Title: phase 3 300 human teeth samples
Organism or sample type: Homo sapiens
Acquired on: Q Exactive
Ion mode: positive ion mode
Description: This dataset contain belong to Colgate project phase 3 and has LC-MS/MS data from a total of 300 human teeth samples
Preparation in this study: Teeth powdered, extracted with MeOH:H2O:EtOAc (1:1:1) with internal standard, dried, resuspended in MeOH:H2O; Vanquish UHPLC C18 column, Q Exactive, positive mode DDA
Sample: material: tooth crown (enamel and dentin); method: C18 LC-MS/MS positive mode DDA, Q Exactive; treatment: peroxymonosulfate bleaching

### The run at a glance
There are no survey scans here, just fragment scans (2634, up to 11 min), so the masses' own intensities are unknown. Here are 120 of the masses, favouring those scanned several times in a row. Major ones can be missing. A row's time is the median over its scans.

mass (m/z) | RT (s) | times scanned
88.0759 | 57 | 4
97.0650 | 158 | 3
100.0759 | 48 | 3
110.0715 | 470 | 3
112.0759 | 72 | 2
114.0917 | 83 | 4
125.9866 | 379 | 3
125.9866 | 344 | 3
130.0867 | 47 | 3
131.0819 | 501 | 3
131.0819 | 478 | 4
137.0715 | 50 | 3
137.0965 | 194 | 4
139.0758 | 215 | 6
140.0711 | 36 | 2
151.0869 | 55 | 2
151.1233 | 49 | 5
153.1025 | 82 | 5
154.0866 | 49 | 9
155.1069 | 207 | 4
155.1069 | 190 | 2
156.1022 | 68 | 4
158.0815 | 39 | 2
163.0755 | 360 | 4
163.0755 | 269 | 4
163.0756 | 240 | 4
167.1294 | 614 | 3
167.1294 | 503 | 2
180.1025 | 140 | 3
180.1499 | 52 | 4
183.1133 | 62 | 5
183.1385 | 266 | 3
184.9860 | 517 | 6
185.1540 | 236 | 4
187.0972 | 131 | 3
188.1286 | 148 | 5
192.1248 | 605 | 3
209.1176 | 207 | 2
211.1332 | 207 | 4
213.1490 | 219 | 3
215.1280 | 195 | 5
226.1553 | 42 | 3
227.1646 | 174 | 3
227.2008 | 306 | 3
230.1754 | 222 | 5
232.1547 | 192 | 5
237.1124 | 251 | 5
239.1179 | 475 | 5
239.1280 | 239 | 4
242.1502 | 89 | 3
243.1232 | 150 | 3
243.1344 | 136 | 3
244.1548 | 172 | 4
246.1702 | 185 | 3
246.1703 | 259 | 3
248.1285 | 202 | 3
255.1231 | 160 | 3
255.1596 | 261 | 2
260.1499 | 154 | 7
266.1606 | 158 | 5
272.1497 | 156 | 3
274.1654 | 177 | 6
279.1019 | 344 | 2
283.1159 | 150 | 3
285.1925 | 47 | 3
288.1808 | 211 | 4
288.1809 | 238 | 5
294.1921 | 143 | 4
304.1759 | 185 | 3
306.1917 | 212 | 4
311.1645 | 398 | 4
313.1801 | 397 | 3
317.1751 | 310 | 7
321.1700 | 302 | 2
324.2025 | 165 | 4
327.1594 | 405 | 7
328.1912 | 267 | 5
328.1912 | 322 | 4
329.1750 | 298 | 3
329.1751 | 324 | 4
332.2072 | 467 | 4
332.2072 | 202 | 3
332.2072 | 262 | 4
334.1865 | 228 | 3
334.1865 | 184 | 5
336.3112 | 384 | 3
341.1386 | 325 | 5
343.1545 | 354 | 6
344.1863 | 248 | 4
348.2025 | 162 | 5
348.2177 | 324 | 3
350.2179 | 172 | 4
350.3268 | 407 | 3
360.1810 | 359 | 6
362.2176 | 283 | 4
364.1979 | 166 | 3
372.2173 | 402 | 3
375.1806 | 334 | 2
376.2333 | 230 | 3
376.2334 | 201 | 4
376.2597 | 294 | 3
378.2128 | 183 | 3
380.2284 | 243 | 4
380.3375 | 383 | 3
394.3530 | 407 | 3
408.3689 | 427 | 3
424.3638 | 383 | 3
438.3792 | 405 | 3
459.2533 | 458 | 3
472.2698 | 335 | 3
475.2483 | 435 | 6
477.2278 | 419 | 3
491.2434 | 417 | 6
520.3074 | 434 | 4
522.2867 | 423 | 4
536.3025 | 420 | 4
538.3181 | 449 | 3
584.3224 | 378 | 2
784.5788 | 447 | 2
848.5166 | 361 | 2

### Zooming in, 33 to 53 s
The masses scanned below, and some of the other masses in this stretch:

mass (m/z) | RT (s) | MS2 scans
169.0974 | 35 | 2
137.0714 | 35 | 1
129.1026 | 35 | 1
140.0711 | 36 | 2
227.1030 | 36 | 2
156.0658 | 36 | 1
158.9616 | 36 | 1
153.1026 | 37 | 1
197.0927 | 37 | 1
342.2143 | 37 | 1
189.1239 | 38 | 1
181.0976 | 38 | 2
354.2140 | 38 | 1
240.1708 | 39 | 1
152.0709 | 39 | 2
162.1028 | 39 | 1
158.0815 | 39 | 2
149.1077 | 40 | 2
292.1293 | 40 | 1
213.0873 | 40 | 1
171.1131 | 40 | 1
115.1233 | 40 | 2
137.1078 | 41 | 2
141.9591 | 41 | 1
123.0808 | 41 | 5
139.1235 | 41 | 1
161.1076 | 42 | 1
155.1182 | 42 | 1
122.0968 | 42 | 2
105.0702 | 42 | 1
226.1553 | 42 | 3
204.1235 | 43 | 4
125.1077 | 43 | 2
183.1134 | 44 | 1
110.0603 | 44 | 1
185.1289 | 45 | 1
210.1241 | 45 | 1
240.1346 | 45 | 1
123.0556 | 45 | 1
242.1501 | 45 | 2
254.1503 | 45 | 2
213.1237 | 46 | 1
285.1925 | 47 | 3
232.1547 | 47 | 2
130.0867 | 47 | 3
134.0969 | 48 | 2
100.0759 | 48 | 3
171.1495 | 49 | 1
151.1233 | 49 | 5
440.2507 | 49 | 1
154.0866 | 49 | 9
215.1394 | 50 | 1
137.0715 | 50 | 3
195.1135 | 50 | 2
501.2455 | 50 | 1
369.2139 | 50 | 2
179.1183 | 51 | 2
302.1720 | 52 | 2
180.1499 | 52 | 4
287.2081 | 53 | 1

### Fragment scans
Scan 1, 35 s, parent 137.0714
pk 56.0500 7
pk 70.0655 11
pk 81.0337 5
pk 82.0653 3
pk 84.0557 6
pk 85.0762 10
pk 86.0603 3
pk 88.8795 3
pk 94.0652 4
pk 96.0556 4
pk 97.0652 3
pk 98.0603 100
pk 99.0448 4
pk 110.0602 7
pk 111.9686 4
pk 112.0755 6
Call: Best ion formula, uncertain: C7H9N2O+. (p = 0.81).
Annotated peaks: m/z 110.0602 C6H8NO+ (loss of HCN); m/z 98.0603 C5H8NO+ (loss of C2HN); m/z 81.0337 C5H5O+ (loss of C2H4N2); m/z 70.0655 C4H8N+ (loss of C3HNO); m/z 56.0500 C3H6N+ (loss of C4H3NO)

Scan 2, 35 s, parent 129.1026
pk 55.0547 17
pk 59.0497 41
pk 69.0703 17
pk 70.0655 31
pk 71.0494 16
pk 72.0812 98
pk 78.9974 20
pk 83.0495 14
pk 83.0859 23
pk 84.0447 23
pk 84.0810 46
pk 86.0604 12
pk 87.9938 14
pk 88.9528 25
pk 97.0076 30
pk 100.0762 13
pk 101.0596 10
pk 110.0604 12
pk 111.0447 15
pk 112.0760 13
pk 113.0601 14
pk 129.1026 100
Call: Likely formula C6H12N2O ([M+H]+, ion C6H13N2O+). (p = 0.78).
Annotated peaks: m/z 129.1026 C6H13N2O+ precursor; m/z 112.0760 C6H10NO+ (loss of NH3); m/z 100.0762 C5H10NO+ (loss of CH3N); m/z 86.0604 C4H8NO+ (loss of C2H5N); m/z 84.0810 C5H10N+ (loss of CH3NO); m/z 84.0447 C4H6NO+ (loss of C2H7N); m/z 83.0495 C5H7O+ (loss of CH6N2); m/z 72.0812 C4H10N+ (loss of C2H3NO); m/z 71.0494 C4H7O+ (loss of C2H6N2); m/z 70.0655 C4H8N+ (loss of C2H5NO); m/z 69.0703 C5H9+ (loss of CH4N2O); m/z 59.0497 C3H7O+ (loss of C3H6N2); m/z 55.0547 C4H7+ (loss of C2H6N2O)

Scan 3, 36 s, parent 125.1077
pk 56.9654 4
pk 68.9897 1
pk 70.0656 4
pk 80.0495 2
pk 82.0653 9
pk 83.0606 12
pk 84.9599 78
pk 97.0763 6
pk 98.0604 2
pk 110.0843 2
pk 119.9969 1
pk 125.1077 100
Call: Best ion formula, uncertain: C7H13N2+.

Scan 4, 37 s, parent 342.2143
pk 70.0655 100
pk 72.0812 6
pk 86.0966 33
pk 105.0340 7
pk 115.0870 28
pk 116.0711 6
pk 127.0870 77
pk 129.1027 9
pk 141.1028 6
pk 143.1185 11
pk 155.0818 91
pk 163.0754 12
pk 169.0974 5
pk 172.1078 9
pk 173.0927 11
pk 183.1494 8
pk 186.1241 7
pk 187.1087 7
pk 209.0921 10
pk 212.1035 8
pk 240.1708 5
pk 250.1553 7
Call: Likely formula C15H27N5O4 ([M+H]+, ion C15H28N5O4+). (p = 0.88).
Annotated peaks: m/z 250.1553 C13H20N3O2+ (loss of C2H8N2O2); m/z 240.1708 C12H22N3O2+; m/z 212.1035 C9H14N3O3+; m/z 209.0921 C10H13N2O3+; m/z 187.1087 C8H15N2O3+; m/z 186.1241 C8H16N3O2+; m/z 183.1494 C10H19N2O+; m/z 173.0927 C7H13N2O3+; m/z 172.1078 C7H14N3O2+; m/z 169.0974 C8H13N2O2+; m/z 163.0754 C10H11O2+; m/z 155.0818 C7H11N2O2+; m/z 143.1185 C7H15N2O+; m/z 141.1028 C7H13N2O+; m/z 129.1027 C6H13N2O+; m/z 127.0870 C6H11N2O+; m/z 116.0711 C5H10NO2+; m/z 115.0870 C5H11N2O+; m/z 105.0340 C7H5O+; m/z 86.0966 C5H12N+; m/z 72.0812 C4H10N+; m/z 70.0655 C4H8N+

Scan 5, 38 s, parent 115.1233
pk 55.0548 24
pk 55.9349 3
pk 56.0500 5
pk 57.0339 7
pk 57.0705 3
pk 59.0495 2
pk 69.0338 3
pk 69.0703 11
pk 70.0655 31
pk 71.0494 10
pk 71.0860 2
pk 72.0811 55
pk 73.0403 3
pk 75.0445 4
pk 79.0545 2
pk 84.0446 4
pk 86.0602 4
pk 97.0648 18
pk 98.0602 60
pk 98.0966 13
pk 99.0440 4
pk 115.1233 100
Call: Ion formula C6H15N2+; adduct and structure open. (p = 1.00).
Annotated peaks: m/z 115.1233 C6H15N2+ precursor; m/z 98.0966 C6H12N+ (loss of NH3); m/z 72.0811 C4H10N+ (loss of C2H5N); m/z 71.0860 C5H11+ (loss of CH4N2); m/z 70.0655 C4H8N+ (loss of C2H7N); m/z 69.0703 C5H9+ (loss of CH6N2); m/z 57.0705 C4H9+ (loss of C2H6N2); m/z 56.0500 C3H6N+ (loss of C3H9N); m/z 55.0548 C4H7+ (loss of C2H8N2)

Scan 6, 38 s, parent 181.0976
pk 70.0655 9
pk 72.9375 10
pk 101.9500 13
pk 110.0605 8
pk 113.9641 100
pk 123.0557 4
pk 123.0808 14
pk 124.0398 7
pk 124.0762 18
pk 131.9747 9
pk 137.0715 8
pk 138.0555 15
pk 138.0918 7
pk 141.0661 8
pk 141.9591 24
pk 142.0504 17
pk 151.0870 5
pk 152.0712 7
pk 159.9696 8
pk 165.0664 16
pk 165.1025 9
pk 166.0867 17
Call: Ion formula C9H13N2O2+; adduct and structure open. This scan alone may not settle the call. Much of the strong signal is not assigned to this ion.

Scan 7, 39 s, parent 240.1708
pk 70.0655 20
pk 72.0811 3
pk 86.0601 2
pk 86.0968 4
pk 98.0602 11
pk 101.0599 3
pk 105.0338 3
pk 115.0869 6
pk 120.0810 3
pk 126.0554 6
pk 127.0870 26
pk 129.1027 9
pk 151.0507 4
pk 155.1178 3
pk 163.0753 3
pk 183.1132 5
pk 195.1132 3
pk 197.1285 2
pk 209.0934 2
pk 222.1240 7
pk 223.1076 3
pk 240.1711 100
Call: Best ion formula, uncertain: C12H22N3O2+. (p = 0.69).
Annotated peaks: m/z 240.1711 C12H22N3O2+ precursor; m/z 197.1285 C10H17N2O2+ (loss of C2H5N); m/z 195.1132 C10H15N2O2+ (loss of C2H7N); m/z 183.1132 C9H15N2O2+ (loss of C3H7N); m/z 155.1178 C8H15N2O+ (loss of C4H7NO); m/z 129.1027 C6H13N2O+; m/z 127.0870 C6H11N2O+; m/z 126.0554 C6H8NO2+; m/z 120.0810 C8H10N+; m/z 115.0869 C5H11N2O+; m/z 105.0338 C7H5O+; m/z 101.0599 C5H9O2+; m/z 98.0602 C5H8NO+; m/z 86.0968 C5H12N+; m/z 86.0601 C4H8NO+; m/z 72.0811 C4H10N+; m/z 70.0655 C4H8N+

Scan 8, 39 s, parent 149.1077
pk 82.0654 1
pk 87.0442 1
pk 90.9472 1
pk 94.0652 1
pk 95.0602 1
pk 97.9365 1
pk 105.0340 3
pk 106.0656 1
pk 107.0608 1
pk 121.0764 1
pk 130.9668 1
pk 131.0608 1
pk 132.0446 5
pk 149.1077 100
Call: Ion formula C9H13N2+; adduct and structure open. This scan alone may not settle the call.

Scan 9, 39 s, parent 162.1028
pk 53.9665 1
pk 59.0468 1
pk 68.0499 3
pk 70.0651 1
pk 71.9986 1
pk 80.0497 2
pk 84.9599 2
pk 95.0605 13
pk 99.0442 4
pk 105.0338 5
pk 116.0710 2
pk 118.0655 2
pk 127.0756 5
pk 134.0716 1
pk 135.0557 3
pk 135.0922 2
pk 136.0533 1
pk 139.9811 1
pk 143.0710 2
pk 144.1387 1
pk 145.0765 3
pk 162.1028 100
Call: Ion formula C9H12N3+; adduct and structure open. This scan alone may not settle the call.

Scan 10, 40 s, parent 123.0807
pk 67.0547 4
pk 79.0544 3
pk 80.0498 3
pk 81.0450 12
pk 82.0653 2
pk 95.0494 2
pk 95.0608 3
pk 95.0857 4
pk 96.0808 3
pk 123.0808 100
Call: Likely formula C8H10O ([M+H]+, ion C8H11O+).

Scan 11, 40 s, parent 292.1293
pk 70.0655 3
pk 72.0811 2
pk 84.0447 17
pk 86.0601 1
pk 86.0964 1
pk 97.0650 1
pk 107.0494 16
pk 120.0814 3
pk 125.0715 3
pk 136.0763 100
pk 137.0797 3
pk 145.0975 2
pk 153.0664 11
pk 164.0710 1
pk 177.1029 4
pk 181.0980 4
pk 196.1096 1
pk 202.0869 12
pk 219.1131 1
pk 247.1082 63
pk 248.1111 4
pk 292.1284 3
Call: Best ion formula, uncertain: C14H18N3O4+. (p = 0.76). Likely class: Carboxylic acids and derivatives.
Annotated peaks: m/z 292.1284 C14H18N3O4+ precursor; m/z 247.1082 C13H15N2O3+ (loss of CH3NO); m/z 202.0869 C12H12NO2+ (loss of C2H6N2O2); m/z 181.0980 C9H13N2O2+; m/z 177.1029 C10H13N2O+; m/z 153.0664 C7H9N2O2+; m/z 136.0763 C8H10NO+; m/z 107.0494 C7H7O+; m/z 84.0447 C4H6NO+

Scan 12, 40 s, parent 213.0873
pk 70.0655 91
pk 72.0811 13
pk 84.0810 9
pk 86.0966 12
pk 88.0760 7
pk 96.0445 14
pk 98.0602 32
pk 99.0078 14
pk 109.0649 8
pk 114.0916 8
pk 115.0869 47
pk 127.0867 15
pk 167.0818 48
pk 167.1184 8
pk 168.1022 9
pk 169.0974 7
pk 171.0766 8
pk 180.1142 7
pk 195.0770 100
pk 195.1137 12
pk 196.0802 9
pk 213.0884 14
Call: [M+H]+ of C9H12N2O4; a weak lead is 4-oxo-4-[(2-oxopiperidin-3-yl)amino]but-2-enoic acid, O=C(O)C=CC(=O)NC1CCCNC1=O or something close to it. (p = 0.51). Likely class: Carboxylic acids and derivatives.
Annotated peaks: m/z 213.0884 C9H13N2O4+ precursor; m/z 195.0770 C9H11N2O3+ (loss of H2O); m/z 171.0766 C7H11N2O3+ (loss of C2H2O); m/z 169.0974 C8H13N2O2+ (loss of CO2); m/z 167.0818 C8H11N2O2+ (loss of CH2O2); m/z 127.0867 C6H11N2O+ (loss of C3H2O3); m/z 115.0869 C5H11N2O+ (loss of C4H2O3); m/z 114.0916 C6H12NO+ (loss of C3HNO3); m/z 109.0649 C7H9O+; m/z 99.0078 C4H3O3+; m/z 98.0602 C5H8NO+; m/z 96.0445 C5H6NO+; m/z 88.0760 C4H10NO+; m/z 84.0810 C5H10N+; m/z 72.0811 C4H10N+; m/z 70.0655 C4H8N+
Ranked candidates for C9H12N2O4 [M+H]+: 4-oxo-4-[(2-oxopiperidin-3-yl)amino]but-2-enoic acid, O=C(O)C=CC(=O)NC1CCCNC1=O (0.20); not listed (0.80)

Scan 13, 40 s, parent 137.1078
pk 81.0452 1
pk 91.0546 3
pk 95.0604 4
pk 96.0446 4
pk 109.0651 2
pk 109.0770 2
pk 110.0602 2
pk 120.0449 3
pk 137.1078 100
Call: Best ion formula, uncertain: C8H13N2+.

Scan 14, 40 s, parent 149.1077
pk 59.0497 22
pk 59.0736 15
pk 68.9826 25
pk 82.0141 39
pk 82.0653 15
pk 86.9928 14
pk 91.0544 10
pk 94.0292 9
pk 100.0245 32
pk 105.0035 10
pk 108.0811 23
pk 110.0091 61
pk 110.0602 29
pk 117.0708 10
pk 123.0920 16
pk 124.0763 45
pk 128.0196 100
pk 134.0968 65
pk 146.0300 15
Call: Ion formula C9H13N2+; adduct and structure open. This scan alone may not settle the call. Much of the strong signal is not assigned to this ion.

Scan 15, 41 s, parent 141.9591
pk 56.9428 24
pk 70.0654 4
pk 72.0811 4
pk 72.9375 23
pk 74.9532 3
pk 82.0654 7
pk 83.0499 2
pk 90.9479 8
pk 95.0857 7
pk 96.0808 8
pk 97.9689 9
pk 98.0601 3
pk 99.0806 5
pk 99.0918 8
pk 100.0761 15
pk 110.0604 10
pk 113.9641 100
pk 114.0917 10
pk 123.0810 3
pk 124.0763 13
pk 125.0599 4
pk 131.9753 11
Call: Reads as iron adduct ion (FeC3H4NO2+). (p = 0.97)

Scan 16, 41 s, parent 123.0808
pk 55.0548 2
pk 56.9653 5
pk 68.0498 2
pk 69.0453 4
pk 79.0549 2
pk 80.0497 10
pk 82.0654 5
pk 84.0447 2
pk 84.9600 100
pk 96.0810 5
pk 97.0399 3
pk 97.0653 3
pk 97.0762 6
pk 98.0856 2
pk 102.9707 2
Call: Best ion formula, uncertain: C8H11O+. This scan alone may not settle the call. Much of the strong signal is not assigned to this ion.

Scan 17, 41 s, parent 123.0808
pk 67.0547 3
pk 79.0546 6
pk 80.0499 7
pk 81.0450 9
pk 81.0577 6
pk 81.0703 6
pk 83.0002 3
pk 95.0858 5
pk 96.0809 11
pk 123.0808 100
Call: Likely formula C8H10O ([M+H]+, ion C8H11O+).

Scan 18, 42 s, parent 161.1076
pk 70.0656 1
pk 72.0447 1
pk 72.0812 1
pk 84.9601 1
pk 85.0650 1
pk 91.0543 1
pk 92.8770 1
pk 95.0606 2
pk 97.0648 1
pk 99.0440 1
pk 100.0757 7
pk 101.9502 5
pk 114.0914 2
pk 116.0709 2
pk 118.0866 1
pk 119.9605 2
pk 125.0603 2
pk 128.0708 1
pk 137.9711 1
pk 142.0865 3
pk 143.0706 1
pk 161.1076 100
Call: Ion formula C10H13N2+; adduct and structure open. This scan alone may not settle the call.

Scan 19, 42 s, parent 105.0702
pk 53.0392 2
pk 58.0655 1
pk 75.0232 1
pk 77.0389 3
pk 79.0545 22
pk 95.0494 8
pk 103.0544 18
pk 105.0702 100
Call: Ion formula C8H9+; adduct and structure open.

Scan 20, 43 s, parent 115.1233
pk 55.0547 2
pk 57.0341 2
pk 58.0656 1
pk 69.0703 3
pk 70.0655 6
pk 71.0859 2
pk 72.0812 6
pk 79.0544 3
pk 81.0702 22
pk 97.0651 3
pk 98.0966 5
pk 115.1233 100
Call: Likely formula C6H14N2 ([M+H]+, ion C6H15N2+).

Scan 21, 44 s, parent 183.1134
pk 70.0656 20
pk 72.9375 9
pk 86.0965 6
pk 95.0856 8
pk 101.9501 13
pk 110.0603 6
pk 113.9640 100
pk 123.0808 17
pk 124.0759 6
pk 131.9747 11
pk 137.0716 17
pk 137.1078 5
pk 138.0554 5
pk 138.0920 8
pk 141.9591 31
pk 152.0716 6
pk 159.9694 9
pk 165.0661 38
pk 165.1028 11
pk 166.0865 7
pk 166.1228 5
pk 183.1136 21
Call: Best ion formula, uncertain: C9H15N2O2+. This scan alone may not settle the call. Much of the strong signal is not assigned to this ion.

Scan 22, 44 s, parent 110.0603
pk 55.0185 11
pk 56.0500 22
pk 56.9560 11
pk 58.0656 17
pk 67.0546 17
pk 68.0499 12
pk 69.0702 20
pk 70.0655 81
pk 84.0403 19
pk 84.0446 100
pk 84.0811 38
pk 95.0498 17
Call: Likely formula C6H7NO ([M+H]+, ion C6H8NO+). (p = 0.72).
Annotated peaks: m/z 84.0446 C4H6NO+ (loss of C2H2); m/z 68.0499 C4H6N+ (loss of C2H2O); m/z 67.0546 C5H7+ (loss of HNCO); m/z 56.0500 C3H6N+ (loss of C3H2O); m/z 55.0185 C3H3O+ (loss of C3H5N)
Ranked candidates for C6H7NO [M+H]+: 1-isocyanato-3-methylbut-1-yne, CC(C)C#CN=C=O (0.21); 3,4-dihydroazepin-2-one, O=C1CCC=CC=N1 (0.15); 8H-1,4-oxazocine, C1=CCOC=CN=C1 (0.06); not listed (0.58)

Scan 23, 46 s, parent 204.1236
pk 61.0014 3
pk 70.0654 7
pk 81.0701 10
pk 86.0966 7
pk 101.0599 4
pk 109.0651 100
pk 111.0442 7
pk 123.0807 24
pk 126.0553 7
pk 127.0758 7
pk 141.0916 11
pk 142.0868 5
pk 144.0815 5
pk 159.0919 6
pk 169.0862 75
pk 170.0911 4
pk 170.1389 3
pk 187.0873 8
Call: Tentative formulas, best first: C9H18NO4+, score 0.80. Under C9H18NO4+: assigned product ions: 169.0862 C9H13O3+, 142.0868 C7H12NO2+, 141.0916 C8H13O2+, 127.0758 C7H11O2+, 126.0553 C6H8NO2+, 111.0442 C6H7O2+, 109.0651 C7H9O+, 101.0599 C5H9O2+, 86.0966 C5H12N+, 81.0701 C6H9+, 70.0654 C4H8N+. Mass differences fit H2O + NH3 to 169.0862.

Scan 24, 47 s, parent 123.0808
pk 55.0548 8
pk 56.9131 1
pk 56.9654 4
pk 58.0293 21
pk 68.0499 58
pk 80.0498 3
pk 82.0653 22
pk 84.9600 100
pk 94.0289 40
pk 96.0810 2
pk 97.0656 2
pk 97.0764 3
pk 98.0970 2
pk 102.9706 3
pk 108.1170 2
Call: Ion formula C8H11O+; adduct and structure open. This scan alone may not settle the call. Much of the strong signal is not assigned to this ion.

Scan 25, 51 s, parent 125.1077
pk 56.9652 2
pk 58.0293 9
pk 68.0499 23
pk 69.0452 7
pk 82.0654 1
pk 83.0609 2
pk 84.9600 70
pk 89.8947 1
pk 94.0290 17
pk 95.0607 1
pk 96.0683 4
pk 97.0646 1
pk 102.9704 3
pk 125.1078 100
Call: Best ion formula, uncertain: C7H13N2+. This scan alone may not settle the call.

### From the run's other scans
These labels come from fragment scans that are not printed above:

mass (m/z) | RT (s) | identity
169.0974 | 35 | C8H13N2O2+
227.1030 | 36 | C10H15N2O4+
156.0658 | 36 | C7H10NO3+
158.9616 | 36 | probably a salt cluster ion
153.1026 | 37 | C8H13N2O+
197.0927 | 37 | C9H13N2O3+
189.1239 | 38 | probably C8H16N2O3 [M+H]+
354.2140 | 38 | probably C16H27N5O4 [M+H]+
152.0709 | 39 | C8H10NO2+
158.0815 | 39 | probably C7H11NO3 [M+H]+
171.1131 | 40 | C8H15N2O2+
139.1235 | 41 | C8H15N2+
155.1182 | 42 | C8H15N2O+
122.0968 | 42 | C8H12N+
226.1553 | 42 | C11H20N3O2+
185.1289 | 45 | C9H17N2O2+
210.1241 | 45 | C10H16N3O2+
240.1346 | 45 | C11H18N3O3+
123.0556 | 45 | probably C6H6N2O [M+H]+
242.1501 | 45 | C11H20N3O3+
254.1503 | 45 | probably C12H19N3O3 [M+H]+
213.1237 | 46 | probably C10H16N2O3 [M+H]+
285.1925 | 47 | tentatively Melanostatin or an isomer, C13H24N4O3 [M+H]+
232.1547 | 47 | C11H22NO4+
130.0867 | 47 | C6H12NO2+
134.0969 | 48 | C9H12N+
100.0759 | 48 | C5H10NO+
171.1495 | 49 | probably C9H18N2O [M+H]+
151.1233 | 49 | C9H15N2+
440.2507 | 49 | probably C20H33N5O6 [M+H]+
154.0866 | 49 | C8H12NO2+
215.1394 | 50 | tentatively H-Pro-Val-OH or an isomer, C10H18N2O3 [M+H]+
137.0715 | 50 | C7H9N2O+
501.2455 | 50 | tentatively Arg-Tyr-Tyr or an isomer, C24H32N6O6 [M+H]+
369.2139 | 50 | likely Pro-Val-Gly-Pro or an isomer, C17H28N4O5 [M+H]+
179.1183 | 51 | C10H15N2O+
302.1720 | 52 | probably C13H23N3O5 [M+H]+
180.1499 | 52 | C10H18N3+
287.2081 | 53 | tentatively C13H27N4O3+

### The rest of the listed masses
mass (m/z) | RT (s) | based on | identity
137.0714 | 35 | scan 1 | tentatively C7H9N2O+
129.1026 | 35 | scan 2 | probably C6H12N2O [M+H]+
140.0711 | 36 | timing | probably [M+H-H2O]+ of the molecule that gives 158.0815 (C7H11NO3)
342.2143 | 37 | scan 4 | probably C15H27N5O4 [M+H]+
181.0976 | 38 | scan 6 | probably C9H13N2O2+ (the spectrum may be mixed)
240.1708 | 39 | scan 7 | tentatively C12H22N3O2+
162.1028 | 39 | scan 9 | probably C9H12N3+
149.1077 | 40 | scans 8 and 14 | probably C9H13N2+
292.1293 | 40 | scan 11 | tentatively C14H18N3O4+
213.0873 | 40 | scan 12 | tentatively 4-oxo-4-[(2-oxopiperidin-3-yl)amino]but-2-enoic acid or an isomer, C9H12N2O4 [M+H]+
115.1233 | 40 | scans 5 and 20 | probably C6H14N2 [M+H]+
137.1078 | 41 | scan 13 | tentatively C8H13N2+
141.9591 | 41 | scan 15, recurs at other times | probably an iron adduct ion (perhaps background, or a peak's tail)
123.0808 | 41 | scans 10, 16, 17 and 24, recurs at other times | probably C8H10O [M+H]+ (perhaps background, or a peak's tail)
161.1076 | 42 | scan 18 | probably C10H13N2+
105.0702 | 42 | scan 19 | probably C8H9+
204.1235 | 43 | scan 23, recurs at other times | unlabelled (perhaps background, or a peak's tail)
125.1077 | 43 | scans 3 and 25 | tentatively C7H13N2+
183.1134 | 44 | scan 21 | tentatively C9H15N2O2+ (the spectrum may be mixed)
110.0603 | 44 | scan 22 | probably C6H7NO [M+H]+
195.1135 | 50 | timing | probably [M+H-H2O]+ of the molecule that gives 213.1237 (C10H16N2O3)

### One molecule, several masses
- At 39 s, 2 masses probably come from one molecule, C7H11NO3: 158.0815 [M+H]+ and 140.0711 [M+H-H2O]+.
- At 46 s, 2 masses probably come from one molecule, C10H16N2O3: 213.1237 [M+H]+ and 195.1135 [M+H-H2O]+.